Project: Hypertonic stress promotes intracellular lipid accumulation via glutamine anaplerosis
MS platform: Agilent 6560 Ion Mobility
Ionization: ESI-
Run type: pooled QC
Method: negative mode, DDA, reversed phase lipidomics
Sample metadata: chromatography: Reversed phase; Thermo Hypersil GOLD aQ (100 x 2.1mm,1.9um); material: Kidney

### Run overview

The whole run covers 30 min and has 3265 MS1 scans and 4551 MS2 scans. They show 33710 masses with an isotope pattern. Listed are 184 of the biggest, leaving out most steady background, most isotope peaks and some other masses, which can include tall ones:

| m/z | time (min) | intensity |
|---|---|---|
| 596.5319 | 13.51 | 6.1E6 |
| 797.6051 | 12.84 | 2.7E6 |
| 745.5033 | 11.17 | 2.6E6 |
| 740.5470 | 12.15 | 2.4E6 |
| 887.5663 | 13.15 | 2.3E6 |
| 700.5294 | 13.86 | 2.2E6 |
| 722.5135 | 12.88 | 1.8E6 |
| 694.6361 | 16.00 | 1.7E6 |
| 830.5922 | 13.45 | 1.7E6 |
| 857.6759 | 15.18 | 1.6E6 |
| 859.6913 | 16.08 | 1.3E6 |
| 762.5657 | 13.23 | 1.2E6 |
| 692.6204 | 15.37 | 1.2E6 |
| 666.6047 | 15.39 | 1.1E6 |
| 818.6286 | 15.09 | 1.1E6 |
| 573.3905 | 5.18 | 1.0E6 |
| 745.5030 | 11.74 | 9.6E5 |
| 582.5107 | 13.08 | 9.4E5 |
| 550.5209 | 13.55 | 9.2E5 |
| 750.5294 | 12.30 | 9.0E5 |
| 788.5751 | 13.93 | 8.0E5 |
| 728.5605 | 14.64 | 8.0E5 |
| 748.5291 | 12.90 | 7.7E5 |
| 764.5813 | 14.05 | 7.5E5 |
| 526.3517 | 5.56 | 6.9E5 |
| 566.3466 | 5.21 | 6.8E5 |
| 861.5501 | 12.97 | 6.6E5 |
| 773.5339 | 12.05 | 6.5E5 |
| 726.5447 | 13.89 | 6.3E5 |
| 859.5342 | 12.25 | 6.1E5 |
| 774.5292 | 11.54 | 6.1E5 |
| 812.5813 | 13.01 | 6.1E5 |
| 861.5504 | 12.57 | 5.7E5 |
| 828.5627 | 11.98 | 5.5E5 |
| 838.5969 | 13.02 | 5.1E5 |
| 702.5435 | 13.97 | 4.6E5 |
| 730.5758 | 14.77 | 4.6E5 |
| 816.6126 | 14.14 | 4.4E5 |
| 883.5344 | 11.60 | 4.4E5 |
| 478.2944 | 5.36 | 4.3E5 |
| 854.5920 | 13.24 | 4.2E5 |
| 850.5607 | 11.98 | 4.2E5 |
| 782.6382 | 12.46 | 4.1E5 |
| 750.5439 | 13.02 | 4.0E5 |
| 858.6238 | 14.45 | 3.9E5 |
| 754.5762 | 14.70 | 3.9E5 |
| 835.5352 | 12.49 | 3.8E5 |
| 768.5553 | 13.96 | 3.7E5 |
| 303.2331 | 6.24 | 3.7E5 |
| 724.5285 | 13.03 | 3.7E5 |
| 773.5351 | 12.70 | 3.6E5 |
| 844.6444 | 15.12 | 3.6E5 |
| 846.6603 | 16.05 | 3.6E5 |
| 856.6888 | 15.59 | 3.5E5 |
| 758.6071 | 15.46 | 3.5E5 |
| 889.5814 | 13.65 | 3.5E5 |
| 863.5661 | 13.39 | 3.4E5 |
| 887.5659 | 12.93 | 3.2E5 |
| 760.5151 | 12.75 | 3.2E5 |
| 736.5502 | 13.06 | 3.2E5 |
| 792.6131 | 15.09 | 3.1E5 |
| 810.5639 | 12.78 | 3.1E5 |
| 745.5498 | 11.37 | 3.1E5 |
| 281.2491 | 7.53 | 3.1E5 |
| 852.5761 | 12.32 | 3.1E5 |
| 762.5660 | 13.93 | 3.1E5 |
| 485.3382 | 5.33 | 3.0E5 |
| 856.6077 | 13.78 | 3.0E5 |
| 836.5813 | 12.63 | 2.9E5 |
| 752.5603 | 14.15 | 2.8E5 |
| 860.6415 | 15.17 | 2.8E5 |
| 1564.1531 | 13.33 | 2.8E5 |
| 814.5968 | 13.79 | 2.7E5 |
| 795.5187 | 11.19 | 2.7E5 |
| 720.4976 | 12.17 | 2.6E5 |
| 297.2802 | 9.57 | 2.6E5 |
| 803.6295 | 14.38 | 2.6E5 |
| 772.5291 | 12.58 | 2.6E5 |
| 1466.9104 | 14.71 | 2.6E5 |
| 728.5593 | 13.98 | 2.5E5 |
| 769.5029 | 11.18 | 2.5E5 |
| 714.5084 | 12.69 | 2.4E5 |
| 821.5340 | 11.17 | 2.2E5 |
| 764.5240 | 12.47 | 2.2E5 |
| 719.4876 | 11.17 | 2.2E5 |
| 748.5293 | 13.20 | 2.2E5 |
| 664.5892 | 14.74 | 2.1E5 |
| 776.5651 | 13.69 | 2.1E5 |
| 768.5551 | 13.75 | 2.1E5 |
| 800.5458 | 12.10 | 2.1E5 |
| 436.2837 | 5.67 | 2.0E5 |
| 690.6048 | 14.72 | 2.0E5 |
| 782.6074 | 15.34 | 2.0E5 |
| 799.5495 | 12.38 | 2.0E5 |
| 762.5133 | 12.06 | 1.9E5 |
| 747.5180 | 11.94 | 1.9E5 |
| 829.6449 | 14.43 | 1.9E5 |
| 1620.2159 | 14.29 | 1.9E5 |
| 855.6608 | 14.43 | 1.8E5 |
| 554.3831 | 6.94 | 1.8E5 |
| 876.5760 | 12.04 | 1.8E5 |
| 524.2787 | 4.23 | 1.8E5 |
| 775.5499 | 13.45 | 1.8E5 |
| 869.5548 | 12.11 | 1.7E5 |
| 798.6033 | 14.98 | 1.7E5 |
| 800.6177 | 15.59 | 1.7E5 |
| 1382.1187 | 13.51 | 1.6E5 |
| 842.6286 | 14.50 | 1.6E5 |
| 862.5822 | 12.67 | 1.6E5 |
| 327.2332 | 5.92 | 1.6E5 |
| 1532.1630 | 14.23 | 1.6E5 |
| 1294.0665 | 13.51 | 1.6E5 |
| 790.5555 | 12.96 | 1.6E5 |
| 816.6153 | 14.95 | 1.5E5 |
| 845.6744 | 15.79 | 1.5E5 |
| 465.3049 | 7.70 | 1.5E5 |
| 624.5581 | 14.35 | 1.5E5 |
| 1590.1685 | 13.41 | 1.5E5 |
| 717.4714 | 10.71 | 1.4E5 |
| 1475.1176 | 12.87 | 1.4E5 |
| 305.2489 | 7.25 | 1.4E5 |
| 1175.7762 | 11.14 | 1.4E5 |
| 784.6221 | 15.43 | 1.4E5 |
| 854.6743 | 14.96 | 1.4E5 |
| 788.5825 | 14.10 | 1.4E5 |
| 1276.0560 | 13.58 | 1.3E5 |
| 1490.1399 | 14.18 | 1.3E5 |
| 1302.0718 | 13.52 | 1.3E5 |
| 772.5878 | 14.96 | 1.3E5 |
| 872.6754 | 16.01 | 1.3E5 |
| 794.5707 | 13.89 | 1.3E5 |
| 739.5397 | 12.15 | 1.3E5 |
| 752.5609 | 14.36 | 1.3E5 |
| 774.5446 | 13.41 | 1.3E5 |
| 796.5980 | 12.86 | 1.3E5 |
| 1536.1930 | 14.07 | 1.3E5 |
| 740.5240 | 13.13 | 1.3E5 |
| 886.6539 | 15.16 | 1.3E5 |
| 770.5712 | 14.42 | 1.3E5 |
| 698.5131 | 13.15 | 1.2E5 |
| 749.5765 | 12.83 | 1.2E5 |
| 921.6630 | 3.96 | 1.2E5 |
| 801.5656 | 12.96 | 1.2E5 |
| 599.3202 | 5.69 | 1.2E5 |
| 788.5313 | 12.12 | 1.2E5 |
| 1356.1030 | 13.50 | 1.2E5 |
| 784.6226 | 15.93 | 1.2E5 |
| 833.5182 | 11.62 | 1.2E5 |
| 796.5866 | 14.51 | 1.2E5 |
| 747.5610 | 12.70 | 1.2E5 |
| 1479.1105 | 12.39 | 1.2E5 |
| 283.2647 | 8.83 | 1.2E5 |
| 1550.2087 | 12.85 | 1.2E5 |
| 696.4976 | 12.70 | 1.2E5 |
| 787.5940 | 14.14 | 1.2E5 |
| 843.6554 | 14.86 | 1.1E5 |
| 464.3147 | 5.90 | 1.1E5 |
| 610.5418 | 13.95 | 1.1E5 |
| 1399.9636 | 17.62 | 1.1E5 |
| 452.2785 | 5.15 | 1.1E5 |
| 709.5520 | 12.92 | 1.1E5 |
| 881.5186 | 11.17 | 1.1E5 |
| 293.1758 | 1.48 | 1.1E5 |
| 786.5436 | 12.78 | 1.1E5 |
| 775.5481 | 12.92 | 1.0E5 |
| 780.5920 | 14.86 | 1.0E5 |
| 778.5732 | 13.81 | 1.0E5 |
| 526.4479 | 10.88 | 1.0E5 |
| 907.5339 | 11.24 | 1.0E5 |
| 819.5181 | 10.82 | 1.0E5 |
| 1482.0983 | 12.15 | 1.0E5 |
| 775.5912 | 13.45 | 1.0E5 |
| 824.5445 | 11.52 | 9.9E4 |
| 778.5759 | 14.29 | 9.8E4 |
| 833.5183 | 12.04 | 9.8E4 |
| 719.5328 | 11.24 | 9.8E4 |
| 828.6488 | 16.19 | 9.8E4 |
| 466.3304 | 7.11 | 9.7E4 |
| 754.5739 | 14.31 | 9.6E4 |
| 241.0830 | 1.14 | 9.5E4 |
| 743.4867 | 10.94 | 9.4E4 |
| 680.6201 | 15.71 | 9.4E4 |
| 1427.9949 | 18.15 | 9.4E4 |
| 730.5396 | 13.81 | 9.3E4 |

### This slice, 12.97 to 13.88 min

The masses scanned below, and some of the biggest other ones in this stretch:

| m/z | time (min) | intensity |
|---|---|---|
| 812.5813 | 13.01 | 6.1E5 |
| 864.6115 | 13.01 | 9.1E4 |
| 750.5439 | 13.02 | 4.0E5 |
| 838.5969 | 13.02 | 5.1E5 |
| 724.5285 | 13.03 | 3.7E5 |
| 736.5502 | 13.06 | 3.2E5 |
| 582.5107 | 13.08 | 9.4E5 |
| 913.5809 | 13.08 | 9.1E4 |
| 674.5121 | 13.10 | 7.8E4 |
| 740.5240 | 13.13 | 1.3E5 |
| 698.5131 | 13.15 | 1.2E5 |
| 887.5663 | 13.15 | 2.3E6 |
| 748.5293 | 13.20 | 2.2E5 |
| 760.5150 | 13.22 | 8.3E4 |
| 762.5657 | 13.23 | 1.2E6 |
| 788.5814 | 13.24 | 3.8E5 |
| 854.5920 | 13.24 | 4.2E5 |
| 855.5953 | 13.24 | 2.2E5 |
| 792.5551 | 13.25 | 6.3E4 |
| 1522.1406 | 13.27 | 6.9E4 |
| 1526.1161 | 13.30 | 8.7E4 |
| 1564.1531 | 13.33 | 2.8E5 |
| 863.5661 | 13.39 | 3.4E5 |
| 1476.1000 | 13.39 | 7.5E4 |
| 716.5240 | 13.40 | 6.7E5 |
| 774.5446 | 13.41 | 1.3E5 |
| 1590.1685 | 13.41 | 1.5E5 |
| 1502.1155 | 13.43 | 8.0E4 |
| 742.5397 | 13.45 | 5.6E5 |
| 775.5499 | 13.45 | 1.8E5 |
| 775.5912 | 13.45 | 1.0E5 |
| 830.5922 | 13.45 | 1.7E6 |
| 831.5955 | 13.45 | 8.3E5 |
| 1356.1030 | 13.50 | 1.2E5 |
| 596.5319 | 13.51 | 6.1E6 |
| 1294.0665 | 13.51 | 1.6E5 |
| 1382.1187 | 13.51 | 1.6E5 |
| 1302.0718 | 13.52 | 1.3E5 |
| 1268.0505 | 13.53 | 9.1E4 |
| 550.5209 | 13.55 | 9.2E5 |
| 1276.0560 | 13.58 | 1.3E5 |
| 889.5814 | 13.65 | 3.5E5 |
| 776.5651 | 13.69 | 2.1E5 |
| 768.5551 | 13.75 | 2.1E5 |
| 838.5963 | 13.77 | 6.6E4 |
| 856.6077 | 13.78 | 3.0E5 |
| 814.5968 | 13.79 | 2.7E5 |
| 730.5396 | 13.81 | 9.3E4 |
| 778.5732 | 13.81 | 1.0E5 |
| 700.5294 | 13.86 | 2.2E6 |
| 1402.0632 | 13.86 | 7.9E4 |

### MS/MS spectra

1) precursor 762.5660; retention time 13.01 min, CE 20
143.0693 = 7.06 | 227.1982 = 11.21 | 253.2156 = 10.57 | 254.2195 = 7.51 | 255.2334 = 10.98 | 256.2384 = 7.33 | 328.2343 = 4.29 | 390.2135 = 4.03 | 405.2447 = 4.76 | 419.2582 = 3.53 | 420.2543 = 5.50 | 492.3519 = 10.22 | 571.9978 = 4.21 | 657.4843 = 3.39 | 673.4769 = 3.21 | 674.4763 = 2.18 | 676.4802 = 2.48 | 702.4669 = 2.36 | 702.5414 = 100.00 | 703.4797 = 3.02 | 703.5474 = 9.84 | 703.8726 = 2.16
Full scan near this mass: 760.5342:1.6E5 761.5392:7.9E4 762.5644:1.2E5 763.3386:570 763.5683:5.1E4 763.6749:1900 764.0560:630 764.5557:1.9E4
Losses from the precursor: C2H4O2 to 702.5414. Assigned product ions: 702.5414 C39H77NO7P-, 253.2156 C16H29O2-. C41H81NO9P-; most likely C40H80NO7P as [M+HCOO]-. No structure assigned. Class: Glycerophospholipids.

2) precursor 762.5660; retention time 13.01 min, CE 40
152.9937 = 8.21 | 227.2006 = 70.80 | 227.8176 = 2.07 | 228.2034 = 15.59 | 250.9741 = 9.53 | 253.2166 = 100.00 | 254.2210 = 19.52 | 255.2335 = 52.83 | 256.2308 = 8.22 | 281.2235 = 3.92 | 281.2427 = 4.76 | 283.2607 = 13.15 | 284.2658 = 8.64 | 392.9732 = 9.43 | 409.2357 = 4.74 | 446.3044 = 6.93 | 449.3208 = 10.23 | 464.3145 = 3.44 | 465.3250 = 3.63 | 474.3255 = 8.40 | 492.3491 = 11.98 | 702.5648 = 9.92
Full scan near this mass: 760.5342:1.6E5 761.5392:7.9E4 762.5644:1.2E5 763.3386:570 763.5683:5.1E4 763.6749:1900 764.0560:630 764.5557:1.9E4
C41H81NO9P-; most likely C40H80NO7P as [M+HCOO]-. No structure assigned. This scan alone may not settle the call.

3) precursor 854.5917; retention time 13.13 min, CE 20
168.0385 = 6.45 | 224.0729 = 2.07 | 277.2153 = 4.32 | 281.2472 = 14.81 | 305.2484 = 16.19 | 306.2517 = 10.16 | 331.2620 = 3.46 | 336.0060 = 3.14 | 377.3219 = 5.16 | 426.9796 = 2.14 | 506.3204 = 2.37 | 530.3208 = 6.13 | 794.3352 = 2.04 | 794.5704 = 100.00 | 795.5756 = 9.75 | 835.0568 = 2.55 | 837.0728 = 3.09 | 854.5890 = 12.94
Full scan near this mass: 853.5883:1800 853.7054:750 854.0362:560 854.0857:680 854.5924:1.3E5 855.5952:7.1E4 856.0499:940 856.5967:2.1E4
C47H85NO10P-; most likely C46H84NO8P as [M+HCOO]-. No structure assigned. Class: Glycerophospholipids.

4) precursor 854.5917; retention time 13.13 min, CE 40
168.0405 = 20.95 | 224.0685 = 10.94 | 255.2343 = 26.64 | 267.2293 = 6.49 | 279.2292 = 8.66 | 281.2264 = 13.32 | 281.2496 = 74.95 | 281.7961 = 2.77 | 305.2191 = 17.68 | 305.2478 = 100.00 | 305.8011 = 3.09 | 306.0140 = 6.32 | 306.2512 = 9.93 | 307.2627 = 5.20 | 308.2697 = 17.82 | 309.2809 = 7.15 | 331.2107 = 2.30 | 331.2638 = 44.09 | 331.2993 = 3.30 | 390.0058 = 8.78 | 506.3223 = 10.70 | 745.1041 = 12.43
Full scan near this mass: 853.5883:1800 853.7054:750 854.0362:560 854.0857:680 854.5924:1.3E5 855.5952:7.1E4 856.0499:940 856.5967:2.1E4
C47H85NO10P-; most likely C46H84NO8P as [M+HCOO]-. No structure assigned.

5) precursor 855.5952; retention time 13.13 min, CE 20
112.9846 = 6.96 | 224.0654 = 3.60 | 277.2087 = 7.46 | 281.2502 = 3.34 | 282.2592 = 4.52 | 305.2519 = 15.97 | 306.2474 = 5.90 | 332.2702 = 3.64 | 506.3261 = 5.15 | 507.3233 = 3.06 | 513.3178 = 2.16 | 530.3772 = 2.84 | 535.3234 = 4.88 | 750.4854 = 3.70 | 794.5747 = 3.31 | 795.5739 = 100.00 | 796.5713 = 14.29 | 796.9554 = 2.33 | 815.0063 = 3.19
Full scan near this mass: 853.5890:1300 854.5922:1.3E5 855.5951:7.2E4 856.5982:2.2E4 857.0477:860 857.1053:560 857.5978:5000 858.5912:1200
Likely the lipid PC 38:4 (C46H84NO8P, [M+HCOO]-). What was isolated is the M+1 isotope of that ion.

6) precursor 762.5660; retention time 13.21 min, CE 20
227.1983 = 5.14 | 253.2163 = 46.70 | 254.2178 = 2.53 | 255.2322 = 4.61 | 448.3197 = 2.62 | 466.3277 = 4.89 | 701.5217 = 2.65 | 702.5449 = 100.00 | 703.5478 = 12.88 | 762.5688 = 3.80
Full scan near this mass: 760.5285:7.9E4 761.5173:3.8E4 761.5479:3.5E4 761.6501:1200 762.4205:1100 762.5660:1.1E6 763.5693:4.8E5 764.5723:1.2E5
The ion is C41H81NO9P-.

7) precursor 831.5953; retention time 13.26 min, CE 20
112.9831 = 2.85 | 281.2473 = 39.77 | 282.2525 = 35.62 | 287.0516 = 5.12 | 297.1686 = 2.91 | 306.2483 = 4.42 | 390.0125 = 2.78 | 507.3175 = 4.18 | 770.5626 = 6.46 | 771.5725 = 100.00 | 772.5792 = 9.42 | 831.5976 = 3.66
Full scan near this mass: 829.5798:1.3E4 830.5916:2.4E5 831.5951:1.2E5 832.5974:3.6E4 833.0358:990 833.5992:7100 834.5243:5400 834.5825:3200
Losses from the precursor: C2H4O2 to 771.5725. The ion is C45H85NO10P-. What was isolated is the M+1 isotope of that ion.

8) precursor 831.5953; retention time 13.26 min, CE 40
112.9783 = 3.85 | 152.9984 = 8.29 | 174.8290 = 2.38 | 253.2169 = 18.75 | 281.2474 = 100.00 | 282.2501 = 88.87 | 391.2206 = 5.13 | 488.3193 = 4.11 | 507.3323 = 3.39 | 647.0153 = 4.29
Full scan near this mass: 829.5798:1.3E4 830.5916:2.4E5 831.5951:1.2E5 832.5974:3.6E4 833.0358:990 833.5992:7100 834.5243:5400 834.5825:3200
C45H85NO10P-; most likely C44H84NO8P as [M+HCOO]-. No structure assigned. What was isolated is the M+1 isotope of that ion.

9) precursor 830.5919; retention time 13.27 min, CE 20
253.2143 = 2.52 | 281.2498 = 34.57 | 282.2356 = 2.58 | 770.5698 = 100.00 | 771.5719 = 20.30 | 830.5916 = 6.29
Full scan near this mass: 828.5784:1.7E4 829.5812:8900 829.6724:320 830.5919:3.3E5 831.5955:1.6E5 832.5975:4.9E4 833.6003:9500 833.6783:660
C45H85NO10P-; most likely C44H84NO8P as [M+HCOO]-. No structure assigned.

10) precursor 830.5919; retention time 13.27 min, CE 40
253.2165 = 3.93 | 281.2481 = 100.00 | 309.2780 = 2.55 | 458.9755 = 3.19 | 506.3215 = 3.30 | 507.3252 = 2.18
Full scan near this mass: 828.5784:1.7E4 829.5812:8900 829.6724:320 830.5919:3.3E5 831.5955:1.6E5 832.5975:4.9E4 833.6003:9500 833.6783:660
C45H85NO10P-; most likely C44H84NO8P as [M+HCOO]-. No structure assigned.

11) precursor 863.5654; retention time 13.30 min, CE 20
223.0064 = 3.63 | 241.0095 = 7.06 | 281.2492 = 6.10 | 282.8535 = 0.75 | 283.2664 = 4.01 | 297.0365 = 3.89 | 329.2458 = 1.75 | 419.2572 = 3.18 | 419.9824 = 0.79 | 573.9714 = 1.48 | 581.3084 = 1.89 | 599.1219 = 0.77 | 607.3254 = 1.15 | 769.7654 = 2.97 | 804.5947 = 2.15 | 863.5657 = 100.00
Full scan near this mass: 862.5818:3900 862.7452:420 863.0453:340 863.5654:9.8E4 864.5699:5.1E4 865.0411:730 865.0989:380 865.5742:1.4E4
Ion formula probably C45H84O13P-. This spectrum alone may not be enough to confirm it.

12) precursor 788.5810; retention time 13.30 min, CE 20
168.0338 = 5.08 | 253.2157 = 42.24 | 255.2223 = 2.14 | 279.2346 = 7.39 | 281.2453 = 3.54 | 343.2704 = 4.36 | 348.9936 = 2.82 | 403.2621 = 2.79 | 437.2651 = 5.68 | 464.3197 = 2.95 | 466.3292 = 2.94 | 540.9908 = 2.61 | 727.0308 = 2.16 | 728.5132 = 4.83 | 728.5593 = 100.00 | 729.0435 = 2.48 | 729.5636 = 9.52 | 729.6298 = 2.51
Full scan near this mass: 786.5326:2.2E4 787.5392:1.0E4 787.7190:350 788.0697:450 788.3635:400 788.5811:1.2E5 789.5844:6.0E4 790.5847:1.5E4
Losses from the precursor: C2H4O2 to 728.5593. C43H83NO9P-; most likely C42H82NO7P as [M+HCOO]-. No structure assigned. Class: Glycerophospholipids.

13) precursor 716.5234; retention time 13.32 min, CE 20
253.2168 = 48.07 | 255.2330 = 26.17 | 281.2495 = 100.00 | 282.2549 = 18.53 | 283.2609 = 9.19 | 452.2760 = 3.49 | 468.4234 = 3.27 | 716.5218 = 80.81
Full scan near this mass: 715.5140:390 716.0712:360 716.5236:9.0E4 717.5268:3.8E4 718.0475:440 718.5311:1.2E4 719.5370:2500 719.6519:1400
Characteristic ions: 255.2330 fatty acyl carboxylate 16:0. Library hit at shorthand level: PE 16:0_18:1 | C39H76NO8P | [M-H]-.

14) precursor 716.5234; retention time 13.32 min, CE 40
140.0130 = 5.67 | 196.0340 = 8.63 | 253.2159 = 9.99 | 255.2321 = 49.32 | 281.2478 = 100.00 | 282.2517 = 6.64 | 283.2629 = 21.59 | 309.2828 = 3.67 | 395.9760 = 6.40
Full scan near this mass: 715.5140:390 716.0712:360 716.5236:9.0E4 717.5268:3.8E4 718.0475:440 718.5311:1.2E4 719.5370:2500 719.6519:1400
The ion is C39H75NO8P-.

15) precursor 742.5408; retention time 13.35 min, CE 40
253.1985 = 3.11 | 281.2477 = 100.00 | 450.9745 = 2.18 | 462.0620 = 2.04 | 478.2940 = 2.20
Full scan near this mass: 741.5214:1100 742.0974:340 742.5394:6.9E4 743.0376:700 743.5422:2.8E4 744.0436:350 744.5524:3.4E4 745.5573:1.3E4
Lipid: PE 18:1_18:1 (C41H78NO8P, [M-H]-).

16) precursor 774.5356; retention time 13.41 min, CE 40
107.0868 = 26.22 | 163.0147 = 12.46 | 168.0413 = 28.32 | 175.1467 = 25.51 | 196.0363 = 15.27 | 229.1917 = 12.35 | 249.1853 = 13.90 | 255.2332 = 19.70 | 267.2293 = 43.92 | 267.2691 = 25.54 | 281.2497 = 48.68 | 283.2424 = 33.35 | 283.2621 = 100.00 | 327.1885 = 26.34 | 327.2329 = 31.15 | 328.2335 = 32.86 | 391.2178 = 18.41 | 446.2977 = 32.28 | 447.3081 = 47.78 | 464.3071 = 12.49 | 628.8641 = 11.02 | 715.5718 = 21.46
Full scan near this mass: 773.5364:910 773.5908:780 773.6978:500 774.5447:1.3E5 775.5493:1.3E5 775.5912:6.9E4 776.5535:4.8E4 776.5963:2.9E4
No confident formula. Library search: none.

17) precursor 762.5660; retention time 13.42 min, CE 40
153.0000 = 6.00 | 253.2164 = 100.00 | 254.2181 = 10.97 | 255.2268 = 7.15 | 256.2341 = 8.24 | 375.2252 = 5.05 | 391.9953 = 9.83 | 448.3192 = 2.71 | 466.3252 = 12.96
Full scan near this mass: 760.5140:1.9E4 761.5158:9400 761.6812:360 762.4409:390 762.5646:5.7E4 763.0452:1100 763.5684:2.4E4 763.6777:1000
Ion formula probably C41H81NO9P-. This spectrum alone may not be enough to confirm it.

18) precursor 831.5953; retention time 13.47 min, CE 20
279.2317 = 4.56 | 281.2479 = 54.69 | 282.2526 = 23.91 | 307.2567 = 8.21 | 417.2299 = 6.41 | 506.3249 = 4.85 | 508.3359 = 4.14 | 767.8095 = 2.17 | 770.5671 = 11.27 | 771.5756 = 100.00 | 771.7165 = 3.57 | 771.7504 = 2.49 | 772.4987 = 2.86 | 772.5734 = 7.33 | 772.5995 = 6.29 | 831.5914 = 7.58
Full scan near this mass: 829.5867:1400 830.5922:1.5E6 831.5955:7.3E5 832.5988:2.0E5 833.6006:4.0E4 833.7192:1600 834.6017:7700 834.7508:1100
C45H85NO10P-; most likely C44H84NO8P as [M+HCOO]-. No structure assigned. What was isolated is the M+1 isotope of that ion.

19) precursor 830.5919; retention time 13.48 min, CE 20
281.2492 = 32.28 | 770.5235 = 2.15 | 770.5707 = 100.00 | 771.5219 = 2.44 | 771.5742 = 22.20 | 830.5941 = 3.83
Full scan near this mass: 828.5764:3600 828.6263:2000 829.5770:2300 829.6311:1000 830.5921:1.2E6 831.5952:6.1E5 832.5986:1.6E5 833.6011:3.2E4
[M+HCOO]- of PC 18:1_18:1, C44H84NO8P (rule-based lipid annotation). Double-bond positions are not determined.

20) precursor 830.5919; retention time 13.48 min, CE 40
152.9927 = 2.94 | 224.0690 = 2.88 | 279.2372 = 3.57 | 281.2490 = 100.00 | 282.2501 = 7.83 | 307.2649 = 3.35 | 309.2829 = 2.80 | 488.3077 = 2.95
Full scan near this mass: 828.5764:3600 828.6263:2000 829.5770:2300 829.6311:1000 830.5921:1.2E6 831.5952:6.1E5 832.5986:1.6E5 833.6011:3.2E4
C45H85NO10P-; most likely C44H84NO8P as [M+HCOO]-. No structure assigned.

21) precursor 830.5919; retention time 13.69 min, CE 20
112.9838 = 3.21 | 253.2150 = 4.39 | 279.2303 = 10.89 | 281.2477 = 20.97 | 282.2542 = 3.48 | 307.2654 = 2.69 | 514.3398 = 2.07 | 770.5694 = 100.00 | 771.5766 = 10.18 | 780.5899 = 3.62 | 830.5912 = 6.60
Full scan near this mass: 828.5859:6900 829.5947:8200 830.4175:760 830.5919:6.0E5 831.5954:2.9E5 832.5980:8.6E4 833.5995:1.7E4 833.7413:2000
Level 3: PC 18:1_18:1 | C44H84NO8P | [M+HCOO]-.

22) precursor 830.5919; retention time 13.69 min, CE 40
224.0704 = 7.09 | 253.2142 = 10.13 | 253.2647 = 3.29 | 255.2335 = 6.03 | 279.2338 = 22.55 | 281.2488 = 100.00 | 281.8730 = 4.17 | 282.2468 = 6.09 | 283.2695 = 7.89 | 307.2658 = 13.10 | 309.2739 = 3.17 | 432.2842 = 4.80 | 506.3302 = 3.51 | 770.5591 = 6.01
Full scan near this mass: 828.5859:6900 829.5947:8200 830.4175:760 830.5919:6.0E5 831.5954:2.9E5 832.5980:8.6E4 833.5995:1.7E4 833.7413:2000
Ion formula probably C45H85NO10P-. This spectrum alone may not be enough to confirm it.

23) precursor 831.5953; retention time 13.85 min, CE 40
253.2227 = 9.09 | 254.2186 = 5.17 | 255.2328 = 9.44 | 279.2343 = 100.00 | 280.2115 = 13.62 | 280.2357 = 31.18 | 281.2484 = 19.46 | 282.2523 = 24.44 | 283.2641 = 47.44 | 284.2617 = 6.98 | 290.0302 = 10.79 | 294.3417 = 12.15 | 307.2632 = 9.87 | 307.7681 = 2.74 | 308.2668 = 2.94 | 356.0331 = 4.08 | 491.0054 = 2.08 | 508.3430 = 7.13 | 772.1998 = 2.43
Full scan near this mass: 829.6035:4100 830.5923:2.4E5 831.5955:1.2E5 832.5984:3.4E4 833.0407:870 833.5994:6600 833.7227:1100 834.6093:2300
The ion is C45H85NO10P-. What was isolated is the M+1 isotope of that ion.

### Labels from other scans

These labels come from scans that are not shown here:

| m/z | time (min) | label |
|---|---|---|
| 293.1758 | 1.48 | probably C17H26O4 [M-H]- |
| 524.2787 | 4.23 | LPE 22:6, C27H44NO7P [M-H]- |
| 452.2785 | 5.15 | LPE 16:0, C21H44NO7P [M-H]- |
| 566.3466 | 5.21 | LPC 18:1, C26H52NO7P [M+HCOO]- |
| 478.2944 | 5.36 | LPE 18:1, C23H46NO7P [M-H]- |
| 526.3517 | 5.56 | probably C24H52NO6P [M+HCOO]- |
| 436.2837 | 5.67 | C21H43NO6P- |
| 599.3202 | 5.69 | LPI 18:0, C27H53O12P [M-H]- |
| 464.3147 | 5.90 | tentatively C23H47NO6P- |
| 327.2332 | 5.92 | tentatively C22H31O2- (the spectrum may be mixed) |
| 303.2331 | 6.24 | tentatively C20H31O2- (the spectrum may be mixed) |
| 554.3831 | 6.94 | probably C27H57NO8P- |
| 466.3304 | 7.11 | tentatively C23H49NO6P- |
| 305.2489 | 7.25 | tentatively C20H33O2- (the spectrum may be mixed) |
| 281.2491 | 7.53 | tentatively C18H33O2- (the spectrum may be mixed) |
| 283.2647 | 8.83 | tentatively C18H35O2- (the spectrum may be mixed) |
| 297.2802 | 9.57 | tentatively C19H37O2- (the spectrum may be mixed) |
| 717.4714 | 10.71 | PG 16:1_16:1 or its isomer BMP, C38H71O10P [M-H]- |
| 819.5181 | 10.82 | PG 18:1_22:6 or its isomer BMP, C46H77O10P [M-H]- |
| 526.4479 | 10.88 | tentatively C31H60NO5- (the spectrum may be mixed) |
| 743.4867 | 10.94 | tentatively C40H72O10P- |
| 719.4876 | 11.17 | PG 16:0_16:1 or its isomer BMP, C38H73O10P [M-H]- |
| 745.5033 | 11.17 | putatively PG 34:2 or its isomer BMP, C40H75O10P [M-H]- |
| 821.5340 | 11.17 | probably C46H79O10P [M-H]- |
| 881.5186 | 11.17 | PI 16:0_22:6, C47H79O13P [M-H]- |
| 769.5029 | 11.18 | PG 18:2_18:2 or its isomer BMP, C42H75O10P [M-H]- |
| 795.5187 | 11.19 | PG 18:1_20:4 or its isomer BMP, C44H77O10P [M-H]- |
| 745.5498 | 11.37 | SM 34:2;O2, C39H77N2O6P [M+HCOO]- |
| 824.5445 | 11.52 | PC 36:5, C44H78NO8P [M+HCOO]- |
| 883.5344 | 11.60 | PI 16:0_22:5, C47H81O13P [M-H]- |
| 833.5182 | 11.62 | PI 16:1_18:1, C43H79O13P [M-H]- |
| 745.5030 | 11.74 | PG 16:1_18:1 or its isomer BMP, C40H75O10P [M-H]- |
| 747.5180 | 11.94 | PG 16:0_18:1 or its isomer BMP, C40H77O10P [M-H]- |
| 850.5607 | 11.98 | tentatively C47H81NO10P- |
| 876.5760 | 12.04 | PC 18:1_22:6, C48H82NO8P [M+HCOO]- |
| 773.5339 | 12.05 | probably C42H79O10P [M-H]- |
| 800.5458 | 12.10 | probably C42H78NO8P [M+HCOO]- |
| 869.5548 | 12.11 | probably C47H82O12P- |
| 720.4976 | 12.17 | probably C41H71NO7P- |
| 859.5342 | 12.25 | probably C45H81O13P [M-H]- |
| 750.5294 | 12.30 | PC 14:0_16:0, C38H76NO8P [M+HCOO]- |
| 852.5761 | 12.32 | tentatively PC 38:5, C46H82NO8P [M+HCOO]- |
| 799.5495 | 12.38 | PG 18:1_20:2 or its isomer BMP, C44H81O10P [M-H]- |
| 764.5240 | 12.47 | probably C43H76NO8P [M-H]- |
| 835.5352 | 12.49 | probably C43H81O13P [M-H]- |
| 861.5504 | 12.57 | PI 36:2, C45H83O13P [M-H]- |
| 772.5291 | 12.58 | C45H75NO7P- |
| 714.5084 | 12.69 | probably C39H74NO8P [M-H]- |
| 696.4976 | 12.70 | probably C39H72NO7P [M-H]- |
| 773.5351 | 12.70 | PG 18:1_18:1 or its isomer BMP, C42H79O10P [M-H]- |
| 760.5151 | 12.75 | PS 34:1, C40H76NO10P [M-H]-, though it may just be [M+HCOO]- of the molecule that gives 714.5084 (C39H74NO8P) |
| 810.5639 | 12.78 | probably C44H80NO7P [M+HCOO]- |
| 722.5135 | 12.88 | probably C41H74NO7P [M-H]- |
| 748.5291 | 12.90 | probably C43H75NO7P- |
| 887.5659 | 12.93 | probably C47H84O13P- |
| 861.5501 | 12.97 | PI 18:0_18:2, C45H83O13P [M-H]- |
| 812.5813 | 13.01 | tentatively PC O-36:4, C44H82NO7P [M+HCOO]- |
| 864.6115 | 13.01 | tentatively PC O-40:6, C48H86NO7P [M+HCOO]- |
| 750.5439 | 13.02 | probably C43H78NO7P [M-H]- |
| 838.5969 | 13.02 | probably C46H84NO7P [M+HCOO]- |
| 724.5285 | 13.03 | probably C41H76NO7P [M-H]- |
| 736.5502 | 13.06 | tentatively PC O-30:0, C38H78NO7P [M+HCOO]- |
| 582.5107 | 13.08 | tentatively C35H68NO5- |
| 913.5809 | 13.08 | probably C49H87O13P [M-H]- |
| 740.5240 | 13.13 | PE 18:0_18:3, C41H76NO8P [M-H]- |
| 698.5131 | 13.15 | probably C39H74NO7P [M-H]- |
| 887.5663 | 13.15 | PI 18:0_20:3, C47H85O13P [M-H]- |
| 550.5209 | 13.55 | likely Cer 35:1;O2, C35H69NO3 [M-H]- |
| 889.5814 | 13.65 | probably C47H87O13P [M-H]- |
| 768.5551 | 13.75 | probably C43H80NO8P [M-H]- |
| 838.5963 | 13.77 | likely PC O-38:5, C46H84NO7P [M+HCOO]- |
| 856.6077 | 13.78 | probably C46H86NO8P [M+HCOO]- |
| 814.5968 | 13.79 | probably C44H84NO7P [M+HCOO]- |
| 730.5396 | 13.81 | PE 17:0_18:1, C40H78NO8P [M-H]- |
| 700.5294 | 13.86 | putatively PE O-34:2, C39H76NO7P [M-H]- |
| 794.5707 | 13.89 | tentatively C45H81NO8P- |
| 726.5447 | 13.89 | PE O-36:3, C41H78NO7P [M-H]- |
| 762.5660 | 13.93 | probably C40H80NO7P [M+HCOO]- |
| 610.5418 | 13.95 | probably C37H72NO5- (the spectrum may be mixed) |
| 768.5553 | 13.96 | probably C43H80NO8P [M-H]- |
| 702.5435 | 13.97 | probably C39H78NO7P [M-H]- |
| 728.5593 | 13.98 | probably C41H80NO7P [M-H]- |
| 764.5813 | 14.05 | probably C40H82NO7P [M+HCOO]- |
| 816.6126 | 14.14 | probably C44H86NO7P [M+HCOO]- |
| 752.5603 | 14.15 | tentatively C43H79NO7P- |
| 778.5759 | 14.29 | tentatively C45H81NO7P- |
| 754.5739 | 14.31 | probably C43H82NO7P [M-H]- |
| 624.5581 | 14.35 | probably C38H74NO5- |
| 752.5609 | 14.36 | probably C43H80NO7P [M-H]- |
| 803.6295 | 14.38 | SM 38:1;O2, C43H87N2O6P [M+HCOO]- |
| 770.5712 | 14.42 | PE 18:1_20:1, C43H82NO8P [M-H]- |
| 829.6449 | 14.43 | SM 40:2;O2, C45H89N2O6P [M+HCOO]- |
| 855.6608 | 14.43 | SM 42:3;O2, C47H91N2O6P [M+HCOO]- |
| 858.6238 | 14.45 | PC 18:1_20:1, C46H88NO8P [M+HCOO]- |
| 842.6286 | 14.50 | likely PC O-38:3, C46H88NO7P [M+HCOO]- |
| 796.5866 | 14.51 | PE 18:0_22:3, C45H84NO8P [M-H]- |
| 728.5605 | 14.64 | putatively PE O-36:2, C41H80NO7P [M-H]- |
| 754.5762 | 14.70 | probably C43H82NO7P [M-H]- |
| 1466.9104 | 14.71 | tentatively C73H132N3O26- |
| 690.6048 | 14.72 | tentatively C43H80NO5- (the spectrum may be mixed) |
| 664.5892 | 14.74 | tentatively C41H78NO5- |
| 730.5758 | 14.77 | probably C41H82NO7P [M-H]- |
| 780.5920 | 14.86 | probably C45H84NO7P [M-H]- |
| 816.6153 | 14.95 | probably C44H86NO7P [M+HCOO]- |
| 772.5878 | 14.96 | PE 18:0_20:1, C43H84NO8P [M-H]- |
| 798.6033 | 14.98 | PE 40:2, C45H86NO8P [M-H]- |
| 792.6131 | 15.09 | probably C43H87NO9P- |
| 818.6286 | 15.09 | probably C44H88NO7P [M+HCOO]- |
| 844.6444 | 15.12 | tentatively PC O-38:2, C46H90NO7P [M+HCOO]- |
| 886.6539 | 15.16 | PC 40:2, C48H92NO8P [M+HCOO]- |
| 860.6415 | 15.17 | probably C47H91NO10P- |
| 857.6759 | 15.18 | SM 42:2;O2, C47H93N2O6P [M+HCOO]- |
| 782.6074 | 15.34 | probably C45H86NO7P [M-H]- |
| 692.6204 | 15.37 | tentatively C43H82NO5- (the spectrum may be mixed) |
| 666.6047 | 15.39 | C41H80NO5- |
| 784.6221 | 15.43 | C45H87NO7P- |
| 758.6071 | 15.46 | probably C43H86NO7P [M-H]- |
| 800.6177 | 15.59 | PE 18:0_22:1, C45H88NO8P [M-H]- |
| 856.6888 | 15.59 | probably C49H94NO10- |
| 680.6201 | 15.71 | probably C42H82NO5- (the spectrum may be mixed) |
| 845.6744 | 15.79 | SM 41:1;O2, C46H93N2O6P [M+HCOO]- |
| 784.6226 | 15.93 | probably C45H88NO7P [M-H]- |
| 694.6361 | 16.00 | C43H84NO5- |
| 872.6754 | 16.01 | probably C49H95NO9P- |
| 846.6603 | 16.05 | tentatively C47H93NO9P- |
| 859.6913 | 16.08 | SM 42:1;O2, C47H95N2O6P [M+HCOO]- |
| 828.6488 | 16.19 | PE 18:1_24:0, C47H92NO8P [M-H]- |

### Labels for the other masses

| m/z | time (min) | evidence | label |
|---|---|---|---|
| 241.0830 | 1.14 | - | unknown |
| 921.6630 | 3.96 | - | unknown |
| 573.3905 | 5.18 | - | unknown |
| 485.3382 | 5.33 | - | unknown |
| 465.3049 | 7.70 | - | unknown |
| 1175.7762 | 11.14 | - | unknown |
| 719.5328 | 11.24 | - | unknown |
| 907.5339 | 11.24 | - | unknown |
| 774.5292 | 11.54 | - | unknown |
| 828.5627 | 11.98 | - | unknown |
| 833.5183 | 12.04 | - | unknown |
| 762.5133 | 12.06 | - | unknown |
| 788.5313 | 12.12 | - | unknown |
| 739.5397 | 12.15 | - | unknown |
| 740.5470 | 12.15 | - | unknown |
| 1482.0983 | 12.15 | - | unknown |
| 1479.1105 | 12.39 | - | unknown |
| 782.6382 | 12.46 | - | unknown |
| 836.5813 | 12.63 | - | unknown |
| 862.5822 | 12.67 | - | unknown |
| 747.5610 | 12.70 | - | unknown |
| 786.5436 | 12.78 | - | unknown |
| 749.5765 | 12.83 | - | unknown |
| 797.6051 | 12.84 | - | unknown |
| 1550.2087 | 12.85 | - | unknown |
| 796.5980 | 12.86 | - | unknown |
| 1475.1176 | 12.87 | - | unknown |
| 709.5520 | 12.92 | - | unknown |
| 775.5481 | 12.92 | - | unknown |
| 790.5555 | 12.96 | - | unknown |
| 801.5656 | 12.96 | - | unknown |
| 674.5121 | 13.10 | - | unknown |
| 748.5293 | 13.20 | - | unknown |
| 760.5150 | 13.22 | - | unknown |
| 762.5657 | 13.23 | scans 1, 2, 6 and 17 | probably C40H80NO7P [M+HCOO]- |
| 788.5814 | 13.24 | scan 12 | probably C42H82NO7P [M+HCOO]- |
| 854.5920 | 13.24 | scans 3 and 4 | probably C46H84NO8P [M+HCOO]- |
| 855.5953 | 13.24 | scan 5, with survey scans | probably an isotope peak of 854.5920 |
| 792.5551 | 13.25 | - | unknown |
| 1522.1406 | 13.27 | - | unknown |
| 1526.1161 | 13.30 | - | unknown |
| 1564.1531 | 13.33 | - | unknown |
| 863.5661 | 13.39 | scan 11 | tentatively C45H84O13P- |
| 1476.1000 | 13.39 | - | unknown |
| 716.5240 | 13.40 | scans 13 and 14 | putatively PE 16:0_18:1, C39H76NO8P [M-H]- |
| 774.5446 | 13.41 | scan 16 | unknown |
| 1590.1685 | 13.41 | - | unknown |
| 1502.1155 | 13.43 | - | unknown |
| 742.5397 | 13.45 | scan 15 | PE 18:1_18:1, C41H78NO8P [M-H]- |
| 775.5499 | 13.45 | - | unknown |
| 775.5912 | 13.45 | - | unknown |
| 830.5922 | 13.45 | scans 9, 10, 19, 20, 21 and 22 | PC 18:1_18:1, C44H84NO8P [M+HCOO]- |
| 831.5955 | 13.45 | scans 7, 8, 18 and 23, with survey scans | probably an isotope peak of 830.5922 |
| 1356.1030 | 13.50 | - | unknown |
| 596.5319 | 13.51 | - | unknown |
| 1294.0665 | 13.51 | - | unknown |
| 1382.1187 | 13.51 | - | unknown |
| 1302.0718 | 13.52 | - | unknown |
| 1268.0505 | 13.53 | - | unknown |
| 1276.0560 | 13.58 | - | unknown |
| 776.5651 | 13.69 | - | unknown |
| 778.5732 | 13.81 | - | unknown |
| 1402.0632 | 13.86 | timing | probably [2M-H]- of the molecule that gives 700.5294 (putatively PE O-34:2) |
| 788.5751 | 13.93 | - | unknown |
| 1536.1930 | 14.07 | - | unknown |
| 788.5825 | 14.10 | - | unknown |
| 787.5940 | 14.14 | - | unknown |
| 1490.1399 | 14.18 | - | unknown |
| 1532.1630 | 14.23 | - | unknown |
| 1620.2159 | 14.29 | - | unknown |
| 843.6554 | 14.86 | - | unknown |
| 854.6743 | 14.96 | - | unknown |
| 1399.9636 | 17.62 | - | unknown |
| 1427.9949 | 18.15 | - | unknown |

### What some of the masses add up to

- At 13.86 min, 2 masses probably come from one molecule, putatively PE O-34:2 (C39H76NO7P): 700.5294 [M-H]- and 1402.0632 [2M-H]-.